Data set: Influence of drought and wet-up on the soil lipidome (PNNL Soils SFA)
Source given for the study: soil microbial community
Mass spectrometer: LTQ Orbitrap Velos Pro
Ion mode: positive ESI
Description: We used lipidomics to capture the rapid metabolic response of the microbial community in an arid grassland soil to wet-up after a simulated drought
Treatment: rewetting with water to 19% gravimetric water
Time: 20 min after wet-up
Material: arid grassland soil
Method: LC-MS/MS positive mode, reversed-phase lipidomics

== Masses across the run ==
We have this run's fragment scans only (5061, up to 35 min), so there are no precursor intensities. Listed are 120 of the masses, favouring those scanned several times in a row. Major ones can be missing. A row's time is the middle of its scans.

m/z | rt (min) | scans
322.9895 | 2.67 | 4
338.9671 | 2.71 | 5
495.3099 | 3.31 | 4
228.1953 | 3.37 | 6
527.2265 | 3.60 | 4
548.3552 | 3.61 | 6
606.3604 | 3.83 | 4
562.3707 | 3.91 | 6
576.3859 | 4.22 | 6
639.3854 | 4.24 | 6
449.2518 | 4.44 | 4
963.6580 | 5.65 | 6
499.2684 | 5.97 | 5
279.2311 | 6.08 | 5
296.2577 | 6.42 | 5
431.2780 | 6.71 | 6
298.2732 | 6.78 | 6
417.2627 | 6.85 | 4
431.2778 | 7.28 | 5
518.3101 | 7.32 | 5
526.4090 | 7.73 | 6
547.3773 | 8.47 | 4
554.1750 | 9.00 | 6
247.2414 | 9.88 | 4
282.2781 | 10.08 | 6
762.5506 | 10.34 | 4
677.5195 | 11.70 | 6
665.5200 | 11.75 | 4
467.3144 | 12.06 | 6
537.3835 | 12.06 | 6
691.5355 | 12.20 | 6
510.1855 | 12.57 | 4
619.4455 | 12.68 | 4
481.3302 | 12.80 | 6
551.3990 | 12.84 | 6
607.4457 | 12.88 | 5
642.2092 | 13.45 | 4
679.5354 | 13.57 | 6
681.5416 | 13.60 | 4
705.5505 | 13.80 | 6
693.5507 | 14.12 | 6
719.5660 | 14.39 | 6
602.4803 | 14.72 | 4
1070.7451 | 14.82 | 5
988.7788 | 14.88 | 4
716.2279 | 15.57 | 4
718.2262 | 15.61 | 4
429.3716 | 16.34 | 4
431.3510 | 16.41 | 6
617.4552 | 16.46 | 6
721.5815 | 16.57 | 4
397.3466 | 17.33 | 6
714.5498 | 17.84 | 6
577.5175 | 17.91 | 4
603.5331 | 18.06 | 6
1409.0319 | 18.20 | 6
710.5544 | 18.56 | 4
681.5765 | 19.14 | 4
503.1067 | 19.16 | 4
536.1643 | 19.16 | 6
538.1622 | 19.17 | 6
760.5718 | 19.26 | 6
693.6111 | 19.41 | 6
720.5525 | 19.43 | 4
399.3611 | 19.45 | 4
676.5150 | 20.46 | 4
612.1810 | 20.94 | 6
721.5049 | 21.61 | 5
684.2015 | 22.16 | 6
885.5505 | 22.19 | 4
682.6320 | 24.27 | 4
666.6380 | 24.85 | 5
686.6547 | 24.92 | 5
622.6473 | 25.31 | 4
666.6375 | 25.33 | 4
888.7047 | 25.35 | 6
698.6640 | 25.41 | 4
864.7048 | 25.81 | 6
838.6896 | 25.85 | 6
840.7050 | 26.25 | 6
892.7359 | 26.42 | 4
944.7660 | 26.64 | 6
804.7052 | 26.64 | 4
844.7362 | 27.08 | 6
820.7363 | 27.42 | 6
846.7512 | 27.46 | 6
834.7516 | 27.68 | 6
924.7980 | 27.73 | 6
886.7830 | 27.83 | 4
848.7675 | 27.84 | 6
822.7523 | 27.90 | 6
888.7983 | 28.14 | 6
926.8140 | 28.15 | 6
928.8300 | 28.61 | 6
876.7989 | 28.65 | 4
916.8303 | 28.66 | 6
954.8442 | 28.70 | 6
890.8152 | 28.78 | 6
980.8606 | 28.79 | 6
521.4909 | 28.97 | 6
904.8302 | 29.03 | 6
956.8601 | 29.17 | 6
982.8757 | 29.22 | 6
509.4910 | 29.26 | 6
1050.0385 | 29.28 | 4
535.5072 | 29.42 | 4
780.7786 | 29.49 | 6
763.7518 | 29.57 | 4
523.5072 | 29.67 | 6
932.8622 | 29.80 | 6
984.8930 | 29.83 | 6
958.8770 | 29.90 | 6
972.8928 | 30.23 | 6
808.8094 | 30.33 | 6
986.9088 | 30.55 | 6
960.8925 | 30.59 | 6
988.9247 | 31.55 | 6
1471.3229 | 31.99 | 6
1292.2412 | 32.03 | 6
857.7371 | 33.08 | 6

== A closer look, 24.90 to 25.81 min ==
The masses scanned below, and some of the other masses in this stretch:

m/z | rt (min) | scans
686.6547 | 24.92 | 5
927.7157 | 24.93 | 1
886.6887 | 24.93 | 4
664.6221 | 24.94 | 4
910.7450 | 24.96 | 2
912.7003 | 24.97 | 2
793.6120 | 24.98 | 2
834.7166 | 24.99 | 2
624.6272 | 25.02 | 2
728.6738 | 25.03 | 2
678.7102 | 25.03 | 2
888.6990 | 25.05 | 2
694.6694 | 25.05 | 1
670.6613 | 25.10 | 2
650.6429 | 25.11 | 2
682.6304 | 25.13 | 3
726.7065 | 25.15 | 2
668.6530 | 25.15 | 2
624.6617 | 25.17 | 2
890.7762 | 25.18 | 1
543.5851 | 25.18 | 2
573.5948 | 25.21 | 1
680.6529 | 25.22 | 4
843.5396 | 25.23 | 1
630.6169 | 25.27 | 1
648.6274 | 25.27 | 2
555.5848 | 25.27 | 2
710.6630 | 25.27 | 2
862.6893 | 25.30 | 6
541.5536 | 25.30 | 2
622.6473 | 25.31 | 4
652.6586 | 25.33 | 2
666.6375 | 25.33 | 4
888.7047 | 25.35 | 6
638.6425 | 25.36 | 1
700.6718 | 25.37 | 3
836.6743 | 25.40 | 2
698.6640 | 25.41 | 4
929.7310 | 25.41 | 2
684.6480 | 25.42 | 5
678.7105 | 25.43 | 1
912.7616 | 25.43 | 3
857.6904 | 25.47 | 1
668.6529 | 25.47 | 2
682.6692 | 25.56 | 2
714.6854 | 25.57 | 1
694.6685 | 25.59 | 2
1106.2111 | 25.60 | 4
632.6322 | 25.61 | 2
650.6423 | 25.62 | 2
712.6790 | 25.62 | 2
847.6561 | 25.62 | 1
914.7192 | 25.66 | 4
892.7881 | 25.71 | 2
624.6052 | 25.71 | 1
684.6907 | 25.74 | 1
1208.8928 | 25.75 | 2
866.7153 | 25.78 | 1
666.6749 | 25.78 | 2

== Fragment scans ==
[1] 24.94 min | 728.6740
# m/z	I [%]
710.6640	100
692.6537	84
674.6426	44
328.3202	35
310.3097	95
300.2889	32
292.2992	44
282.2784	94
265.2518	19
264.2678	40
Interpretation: Tentatively the lipid Cer 44:0;O5 (C44H89NO6, [M+H]+).
Assigned peaks:
- m/z 264.2678 C18H34N+
- m/z 265.2518 C18H33O+
- m/z 282.2784 C18H36NO+
- m/z 292.2992 C20H38N+
- m/z 300.2889 C18H38NO2+
- m/z 310.3097 C20H40NO+
- m/z 328.3202 C20H42NO2+
- m/z 674.6426 C44H84NO3+ (loss of 3 H2O)
- m/z 692.6537 C44H86NO4+ (loss of 2 H2O)
- m/z 710.6640 C44H88NO5+ (loss of H2O)

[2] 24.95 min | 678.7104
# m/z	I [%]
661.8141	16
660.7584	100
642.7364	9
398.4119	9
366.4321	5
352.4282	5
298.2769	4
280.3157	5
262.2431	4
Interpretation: Reads as inorganic or metal-containing ion. A better scan would help confirm this.

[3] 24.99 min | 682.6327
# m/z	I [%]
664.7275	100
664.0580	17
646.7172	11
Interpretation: Tentative composition C42H84NO5+. Some main peaks are unassigned, so the spectrum may be mixed.

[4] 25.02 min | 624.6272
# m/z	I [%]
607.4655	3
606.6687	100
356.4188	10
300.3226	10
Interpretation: Reads as inorganic or metal-containing ion.

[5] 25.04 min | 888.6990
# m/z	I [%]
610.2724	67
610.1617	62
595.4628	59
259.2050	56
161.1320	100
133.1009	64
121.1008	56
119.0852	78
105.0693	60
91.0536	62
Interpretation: Tentative composition C57H92NO6+.

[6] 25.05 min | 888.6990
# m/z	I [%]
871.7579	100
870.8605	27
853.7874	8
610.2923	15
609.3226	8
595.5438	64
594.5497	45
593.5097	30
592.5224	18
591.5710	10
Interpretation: Tentative composition C57H92NO6+. The selected precursor is its M+2 isotope peak.

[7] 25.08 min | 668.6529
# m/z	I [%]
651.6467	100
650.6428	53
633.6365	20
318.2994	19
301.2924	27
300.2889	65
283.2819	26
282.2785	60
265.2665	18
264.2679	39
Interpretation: The ion is C42H86NO4+. Class: Sphingolipids.
Assigned peaks:
- m/z 264.2679 C18H34N+
- m/z 282.2785 C18H36NO+
- m/z 300.2889 C18H38NO2+
- m/z 318.2994 C18H40NO3+
- m/z 650.6428 C42H84NO3+ (loss of H2O)

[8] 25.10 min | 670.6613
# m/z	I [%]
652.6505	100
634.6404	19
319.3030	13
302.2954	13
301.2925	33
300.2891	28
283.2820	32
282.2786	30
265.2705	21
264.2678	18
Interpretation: Tentative composition C42H86NO4+. The selected precursor is its M+2 isotope peak.

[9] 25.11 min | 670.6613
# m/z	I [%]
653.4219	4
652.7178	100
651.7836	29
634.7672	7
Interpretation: Reads as inorganic or metal-containing ion.

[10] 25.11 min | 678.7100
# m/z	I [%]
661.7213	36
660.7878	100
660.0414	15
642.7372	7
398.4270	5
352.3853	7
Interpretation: Reads as inorganic or metal-containing ion. A better scan would help confirm this.

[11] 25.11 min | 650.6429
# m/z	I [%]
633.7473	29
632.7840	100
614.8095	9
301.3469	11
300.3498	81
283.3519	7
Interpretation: The ion is C42H84NO3+. A better scan would help confirm this. Some main peaks are unassigned, so the spectrum may be mixed.

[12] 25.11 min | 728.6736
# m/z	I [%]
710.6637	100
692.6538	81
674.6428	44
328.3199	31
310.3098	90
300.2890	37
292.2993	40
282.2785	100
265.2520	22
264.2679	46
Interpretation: Tentatively the lipid Cer 44:0;O5 (C44H89NO6, [M+H]+).
Assigned peaks:
- m/z 264.2679 C18H34N+
- m/z 265.2520 C18H33O+
- m/z 282.2785 C18H36NO+
- m/z 292.2993 C20H38N+
- m/z 300.2890 C18H38NO2+
- m/z 310.3098 C20H40NO+
- m/z 328.3199 C20H42NO2+
- m/z 674.6428 C44H84NO3+ (loss of 3 H2O)
- m/z 692.6538 C44H86NO4+ (loss of 2 H2O)
- m/z 710.6637 C44H88NO5+ (loss of H2O)

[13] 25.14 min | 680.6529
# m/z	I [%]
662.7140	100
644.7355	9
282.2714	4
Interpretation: The ion is C43H86NO4+. A better scan would help confirm this. Some main peaks are unassigned, so the spectrum may be mixed.

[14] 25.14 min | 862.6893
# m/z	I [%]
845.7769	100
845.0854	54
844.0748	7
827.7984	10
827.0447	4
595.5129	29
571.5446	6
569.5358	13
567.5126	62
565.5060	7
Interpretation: Tentative composition C55H92NO6+. Some main peaks are unassigned, so the spectrum may be mixed.

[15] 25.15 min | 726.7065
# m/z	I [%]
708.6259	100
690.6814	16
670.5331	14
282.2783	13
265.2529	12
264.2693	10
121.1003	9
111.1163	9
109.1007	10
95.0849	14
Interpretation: By mass alone: 121.1003 C9H13+, 111.1163 C8H15+, 109.1007 C8H13+, 95.0849 C7H11+.

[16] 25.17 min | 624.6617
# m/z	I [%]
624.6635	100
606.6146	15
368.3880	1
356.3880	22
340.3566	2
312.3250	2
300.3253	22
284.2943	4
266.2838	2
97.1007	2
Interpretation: Tentative composition C41H86NO2+. A better scan would help confirm this.
Assigned peaks:
- m/z 97.1007 C7H13+
- m/z 266.2838 C18H36N+
- m/z 284.2943 C18H38NO+
- m/z 300.3253 C19H42NO+
- m/z 312.3250 C20H42NO+
- m/z 340.3566 C22H46NO+
- m/z 356.3880 C23H50NO+
- m/z 368.3880 C24H50NO+
- m/z 624.6635 precursor

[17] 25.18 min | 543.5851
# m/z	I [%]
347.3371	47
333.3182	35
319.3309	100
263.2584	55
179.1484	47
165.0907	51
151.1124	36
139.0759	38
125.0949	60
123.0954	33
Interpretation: Tentative composition C39H75+. A better scan would help confirm this. Some main peaks are unassigned, so the spectrum may be mixed.

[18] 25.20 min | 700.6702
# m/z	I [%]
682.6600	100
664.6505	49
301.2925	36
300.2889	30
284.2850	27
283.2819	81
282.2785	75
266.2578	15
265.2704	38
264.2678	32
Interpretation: Tentative composition C43H88NO5+. The selected precursor is its M+2 isotope peak.

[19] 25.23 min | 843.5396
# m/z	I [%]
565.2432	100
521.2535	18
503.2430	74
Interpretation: Tentative composition C53H71N4O5+.
Assigned peaks:
- m/z 503.2430 C32H31N4O2+
- m/z 521.2535 C32H33N4O3+
- m/z 565.2432 C33H33N4O5+

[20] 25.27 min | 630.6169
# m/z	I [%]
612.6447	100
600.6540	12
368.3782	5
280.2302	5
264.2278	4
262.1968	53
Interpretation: Tentative composition C42H80NO2+. A better scan would help confirm this. Some main peaks are unassigned, so the spectrum may be mixed.

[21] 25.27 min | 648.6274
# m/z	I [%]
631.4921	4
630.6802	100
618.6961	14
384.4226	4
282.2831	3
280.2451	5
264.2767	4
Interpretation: Tentative composition C42H82NO3+. A better scan would help confirm this. Some main peaks are unassigned, so the spectrum may be mixed.

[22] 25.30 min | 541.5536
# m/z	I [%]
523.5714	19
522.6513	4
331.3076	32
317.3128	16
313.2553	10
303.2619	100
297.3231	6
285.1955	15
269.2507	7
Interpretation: Tentative composition C35H73O3+. A better scan would help confirm this. Some main peaks are unassigned, so the spectrum may be mixed.

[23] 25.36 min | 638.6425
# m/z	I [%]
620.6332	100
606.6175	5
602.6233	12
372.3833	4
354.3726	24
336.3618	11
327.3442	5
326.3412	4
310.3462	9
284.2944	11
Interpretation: Probably Cer 41:0;O2, C41H83NO3, as [M+H]+.
Assigned peaks:
- m/z 284.2944 C18H38NO+
- m/z 310.3462 C21H44N+
- m/z 336.3618 C23H46N+
- m/z 354.3726 C23H48NO+
- m/z 372.3833 C23H50NO2+
- m/z 602.6233 C41H80NO+ (loss of 2 H2O)
- m/z 606.6175 C40H80NO2+ (loss of CH4O)
- m/z 620.6332 C41H82NO2+ (loss of H2O)

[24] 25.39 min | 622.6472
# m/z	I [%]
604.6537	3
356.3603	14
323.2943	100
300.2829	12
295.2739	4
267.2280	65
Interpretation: Tentative composition C41H84NO2+.
Structure candidates for C41H80O2 [M+NH4]+, most likely first:
- 24-methylhexacosyl (Z)-tetradec-9-enoate, CCCCC=CCCCCCCCC(=O)OCCCCCCCCCCCCCCCCCCCCCCCC(C)CC, p=13%
- heptadecyl tetracos-15-enoate, CCCCCCCCC=CCCCCCCCCCCCCCC(=O)OCCCCCCCCCCCCCCCCC, p=9%
- 3,7,11,15-tetramethylhexadec-2-enyl henicosanoate, CCCCCCCCCCCCCCCCCCCCC(=O)OCC=C(C)CCCC(C)CCCC(C)CCCC(C)C, p=6%
- nonadecyl docos-13-enoate, CCCCCCCCC=CCCCCCCCCCCCC(=O)OCCCCCCCCCCCCCCCCCCC, p=5%
- not listed, p=67%
Assigned peaks:
- m/z 323.2943 C21H39O2+

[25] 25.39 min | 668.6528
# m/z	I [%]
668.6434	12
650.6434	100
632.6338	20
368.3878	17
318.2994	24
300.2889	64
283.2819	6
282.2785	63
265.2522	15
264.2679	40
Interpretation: Probably Cer 42:0;O3, C42H85NO4, as [M+H]+.
Assigned peaks:
- m/z 264.2679 C18H34N+
- m/z 265.2522 C18H33O+
- m/z 282.2785 C18H36NO+
- m/z 300.2889 C18H38NO2+
- m/z 318.2994 C18H40NO3+
- m/z 368.3878 C24H50NO+
- m/z 632.6338 C42H82NO2+ (loss of 2 H2O)
- m/z 650.6434 C42H84NO3+ (loss of H2O)

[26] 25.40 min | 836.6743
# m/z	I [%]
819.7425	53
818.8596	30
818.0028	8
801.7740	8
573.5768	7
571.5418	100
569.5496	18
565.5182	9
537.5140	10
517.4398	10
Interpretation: Tentative composition C53H90NO6+.
Assigned peaks:
- m/z 517.4398 C37H57O+
- m/z 565.5182 C36H69O4+
- m/z 569.5496 C36H73O4+
- m/z 571.5418 C39H71O2+

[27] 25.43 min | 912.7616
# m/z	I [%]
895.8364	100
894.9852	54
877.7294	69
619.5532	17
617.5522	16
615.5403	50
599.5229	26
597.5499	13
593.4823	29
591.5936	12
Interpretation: The ion is C57H102NO7+. A better scan would help confirm this.

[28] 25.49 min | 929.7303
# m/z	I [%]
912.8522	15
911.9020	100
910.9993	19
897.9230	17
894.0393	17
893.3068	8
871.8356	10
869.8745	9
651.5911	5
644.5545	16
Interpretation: The ion is C59H97N2O6+. This ion alone may not settle the call.

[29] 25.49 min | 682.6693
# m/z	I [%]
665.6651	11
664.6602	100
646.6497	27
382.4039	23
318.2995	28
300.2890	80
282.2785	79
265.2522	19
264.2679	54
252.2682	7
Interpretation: Ion C43H88NO4+, likely [M+H]+ of C43H87NO4; structure open. Class: Sphingolipids.
Assigned peaks:
- m/z 252.2682 C17H34N+
- m/z 264.2679 C18H34N+
- m/z 265.2522 C18H33O+
- m/z 282.2785 C18H36NO+
- m/z 300.2890 C18H38NO2+
- m/z 318.2995 C18H40NO3+
- m/z 382.4039 C25H52NO+
- m/z 646.6497 C43H84NO2+ (loss of 2 H2O)
- m/z 664.6602 C43H86NO3+ (loss of H2O)

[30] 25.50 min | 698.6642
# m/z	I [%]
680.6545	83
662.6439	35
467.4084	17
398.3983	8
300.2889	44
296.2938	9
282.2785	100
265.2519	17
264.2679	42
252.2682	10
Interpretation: Ion C43H88NO5+, likely [M+H]+ of C43H87NO5; structure open.
Assigned peaks:
- m/z 252.2682 C17H34N+
- m/z 264.2679 C18H34N+
- m/z 265.2519 C18H33O+
- m/z 282.2785 C18H36NO+
- m/z 296.2938 C19H38NO+
- m/z 300.2889 C18H38NO2+
- m/z 398.3983 C25H52NO2+
- m/z 662.6439 C43H84NO3+ (loss of 2 H2O)
- m/z 680.6545 C43H86NO4+ (loss of H2O)

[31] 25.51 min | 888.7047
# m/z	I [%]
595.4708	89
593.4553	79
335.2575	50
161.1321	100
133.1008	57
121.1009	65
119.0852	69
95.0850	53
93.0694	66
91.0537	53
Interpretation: triacylglycerol; TG 54:10; C57H90O6; [M+NH4]+.
Assigned peaks:
- m/z 91.0537 C7H7+
- m/z 93.0694 C7H9+
- m/z 95.0850 C7H11+
- m/z 119.0852 C9H11+
- m/z 121.1009 C9H13+
- m/z 133.1008 C10H13+
- m/z 161.1321 C12H17+
- m/z 335.2575 C21H35O3+
- m/z 593.4553 C39H61O4+
- m/z 595.4708 C39H63O4+

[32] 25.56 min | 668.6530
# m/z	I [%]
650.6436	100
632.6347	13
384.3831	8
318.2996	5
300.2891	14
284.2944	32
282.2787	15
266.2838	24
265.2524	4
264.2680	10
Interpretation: Ion C42H86NO4+, likely [M+H]+ of C42H85NO4; structure open. Class: Sphingolipids.
Assigned peaks:
- m/z 264.2680 C18H34N+
- m/z 266.2838 C18H36N+
- m/z 282.2787 C18H36NO+
- m/z 284.2944 C18H38NO+
- m/z 300.2891 C18H38NO2+
- m/z 318.2996 C18H40NO3+
- m/z 384.3831 C24H50NO2+
- m/z 632.6347 C42H82NO2+ (loss of 2 H2O)
- m/z 650.6436 C42H84NO3+ (loss of H2O)

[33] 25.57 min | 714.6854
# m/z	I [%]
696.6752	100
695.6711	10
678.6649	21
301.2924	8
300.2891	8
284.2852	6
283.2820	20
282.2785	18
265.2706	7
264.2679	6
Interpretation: Tentative composition C44H90NO5+. The selected precursor is its M+2 isotope peak.

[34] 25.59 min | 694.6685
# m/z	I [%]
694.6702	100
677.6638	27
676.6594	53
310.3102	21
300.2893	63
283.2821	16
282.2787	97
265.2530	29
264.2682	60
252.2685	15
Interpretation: The ion is C44H88NO4+. Class: Sphingolipids.
Assigned peaks:
- m/z 252.2685 C17H34N+
- m/z 264.2682 C18H34N+
- m/z 265.2530 C18H33O+
- m/z 282.2787 C18H36NO+
- m/z 300.2893 C18H38NO2+
- m/z 310.3102 C20H40NO+
- m/z 676.6594 C44H86NO3+ (loss of H2O)
- m/z 694.6702 precursor

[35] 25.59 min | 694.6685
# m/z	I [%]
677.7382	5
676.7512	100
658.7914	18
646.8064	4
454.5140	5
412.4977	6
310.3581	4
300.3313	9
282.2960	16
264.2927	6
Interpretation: The ion is C44H88NO4+. A better scan would help confirm this. Some main peaks are unassigned, so the spectrum may be mixed.

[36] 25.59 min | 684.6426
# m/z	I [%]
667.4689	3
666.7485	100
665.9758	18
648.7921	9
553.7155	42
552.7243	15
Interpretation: Reads as inorganic or metal-containing ion.

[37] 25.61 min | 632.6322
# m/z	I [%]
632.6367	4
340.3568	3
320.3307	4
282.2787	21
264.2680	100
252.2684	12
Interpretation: The ion is C42H82NO2+. Class: Sphingolipids.
Assigned peaks:
- m/z 252.2684 C17H34N+
- m/z 264.2680 C18H34N+
- m/z 282.2787 C18H36NO+
- m/z 320.3307 C22H42N+
- m/z 632.6367 precursor

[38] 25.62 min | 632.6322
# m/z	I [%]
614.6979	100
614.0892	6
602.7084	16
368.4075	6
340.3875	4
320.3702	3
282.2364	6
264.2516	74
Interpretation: The ion is C42H82NO2+. A better scan would help confirm this. Some main peaks are unassigned, so the spectrum may be mixed.

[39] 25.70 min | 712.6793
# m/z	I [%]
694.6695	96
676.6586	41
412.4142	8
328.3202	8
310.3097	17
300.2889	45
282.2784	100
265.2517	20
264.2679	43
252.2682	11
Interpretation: Ion C44H90NO5+, likely [M+H]+ of C44H89NO5; structure open. Class: Sphingolipids.
Assigned peaks:
- m/z 252.2682 C17H34N+
- m/z 264.2679 C18H34N+
- m/z 265.2517 C18H33O+
- m/z 282.2784 C18H36NO+
- m/z 300.2889 C18H38NO2+
- m/z 310.3097 C20H40NO+
- m/z 328.3202 C20H42NO2+
- m/z 412.4142 C26H54NO2+
- m/z 676.6586 C44H86NO3+ (loss of 2 H2O)
- m/z 694.6695 C44H88NO4+ (loss of H2O)

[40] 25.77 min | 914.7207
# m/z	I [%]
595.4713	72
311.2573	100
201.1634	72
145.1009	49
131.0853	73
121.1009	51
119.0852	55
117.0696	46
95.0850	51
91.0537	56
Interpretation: Ion C59H96NO6+, likely [M+NH4]+ of C59H92O6; structure open. Class: Glycerolipids.
Assigned peaks:
- m/z 91.0537 C7H7+
- m/z 95.0850 C7H11+
- m/z 117.0696 C9H9+
- m/z 119.0852 C9H11+
- m/z 121.1009 C9H13+
- m/z 131.0853 C10H11+
- m/z 145.1009 C11H13+
- m/z 201.1634 C15H21+
- m/z 311.2573 C19H35O3+
- m/z 595.4713 C39H63O4+

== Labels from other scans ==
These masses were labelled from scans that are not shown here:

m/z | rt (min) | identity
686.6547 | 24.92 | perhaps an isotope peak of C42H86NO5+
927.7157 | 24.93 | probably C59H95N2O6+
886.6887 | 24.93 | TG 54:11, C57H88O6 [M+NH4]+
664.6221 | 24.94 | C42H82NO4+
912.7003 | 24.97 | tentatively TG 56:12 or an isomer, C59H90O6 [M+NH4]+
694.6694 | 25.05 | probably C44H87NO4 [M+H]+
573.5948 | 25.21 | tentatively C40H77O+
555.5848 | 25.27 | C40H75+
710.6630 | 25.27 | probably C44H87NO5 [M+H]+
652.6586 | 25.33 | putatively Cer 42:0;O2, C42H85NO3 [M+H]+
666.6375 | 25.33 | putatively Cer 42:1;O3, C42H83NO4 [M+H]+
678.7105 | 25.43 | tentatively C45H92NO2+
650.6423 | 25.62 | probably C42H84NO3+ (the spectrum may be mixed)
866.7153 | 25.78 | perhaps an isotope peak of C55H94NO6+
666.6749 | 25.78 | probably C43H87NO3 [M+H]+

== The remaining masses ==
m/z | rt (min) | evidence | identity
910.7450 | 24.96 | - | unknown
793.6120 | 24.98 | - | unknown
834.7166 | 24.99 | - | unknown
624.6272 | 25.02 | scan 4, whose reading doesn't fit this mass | unknown
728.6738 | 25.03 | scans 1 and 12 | tentatively Cer 44:0;O5, C44H89NO6 [M+H]+
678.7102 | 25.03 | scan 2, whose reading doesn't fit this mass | unknown
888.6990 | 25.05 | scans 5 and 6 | perhaps an isotope peak of C57H92NO6+
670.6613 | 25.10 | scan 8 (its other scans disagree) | perhaps an isotope peak of C42H86NO4+
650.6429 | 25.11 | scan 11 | probably C42H84NO3+ (the spectrum may be mixed)
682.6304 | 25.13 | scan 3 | tentatively C42H84NO5+ (the spectrum may be mixed)
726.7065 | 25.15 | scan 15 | unknown
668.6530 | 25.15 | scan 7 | C42H86NO4+
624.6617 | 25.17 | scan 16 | tentatively C41H86NO2+
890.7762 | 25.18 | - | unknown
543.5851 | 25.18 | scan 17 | tentatively C39H75+ (the spectrum may be mixed)
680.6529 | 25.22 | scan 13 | probably C43H86NO4+ (the spectrum may be mixed)
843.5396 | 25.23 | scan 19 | tentatively C53H71N4O5+
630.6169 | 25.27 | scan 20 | tentatively C42H80NO2+ (the spectrum may be mixed)
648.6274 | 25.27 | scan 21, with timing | probably [M+H-H2O]+ of the molecule that gives 666.6375 (putatively Cer 42:1;O3)
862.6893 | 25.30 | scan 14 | tentatively C55H92NO6+ (the spectrum may be mixed)
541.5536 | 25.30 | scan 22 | tentatively C35H73O3+ (the spectrum may be mixed)
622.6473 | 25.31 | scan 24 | tentatively C41H84NO2+
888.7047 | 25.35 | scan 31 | TG 54:10, C57H90O6 [M+NH4]+
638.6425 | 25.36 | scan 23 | likely Cer 41:0;O2, C41H83NO3 [M+H]+
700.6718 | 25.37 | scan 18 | perhaps an isotope peak of C43H88NO5+
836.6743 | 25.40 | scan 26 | tentatively C53H90NO6+
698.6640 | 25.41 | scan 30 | probably C43H87NO5 [M+H]+
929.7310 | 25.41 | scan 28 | probably C59H97N2O6+
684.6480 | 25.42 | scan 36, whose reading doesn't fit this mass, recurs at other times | unknown (perhaps background, or a peak's tail)
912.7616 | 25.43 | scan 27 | probably C57H102NO7+
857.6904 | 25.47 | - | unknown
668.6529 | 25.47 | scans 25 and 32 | likely Cer 42:0;O3, C42H85NO4 [M+H]+
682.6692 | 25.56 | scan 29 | probably C43H87NO4 [M+H]+
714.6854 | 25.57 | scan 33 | perhaps an isotope peak of C44H90NO5+
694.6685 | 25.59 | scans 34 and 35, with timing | probably [M+H-H2O]+ of the molecule that gives 712.6790 (C44H89NO5)
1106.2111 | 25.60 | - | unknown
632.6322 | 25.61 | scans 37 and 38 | C42H82NO2+
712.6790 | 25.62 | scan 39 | probably C44H89NO5 [M+H]+
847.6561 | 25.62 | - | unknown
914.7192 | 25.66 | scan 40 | probably C59H92O6 [M+NH4]+
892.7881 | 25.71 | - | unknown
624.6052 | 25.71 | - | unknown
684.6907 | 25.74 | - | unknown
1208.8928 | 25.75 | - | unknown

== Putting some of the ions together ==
- At 25.33 min, 2 masses probably come from one molecule, putatively Cer 42:1;O3 (C42H83NO4): 666.6375 [M+H]+ and 648.6274 [M+H-H2O]+.
- At 25.62 min, 2 masses probably come from one molecule, C44H89NO5: 712.6790 [M+H]+ and 694.6685 [M+H-H2O]+.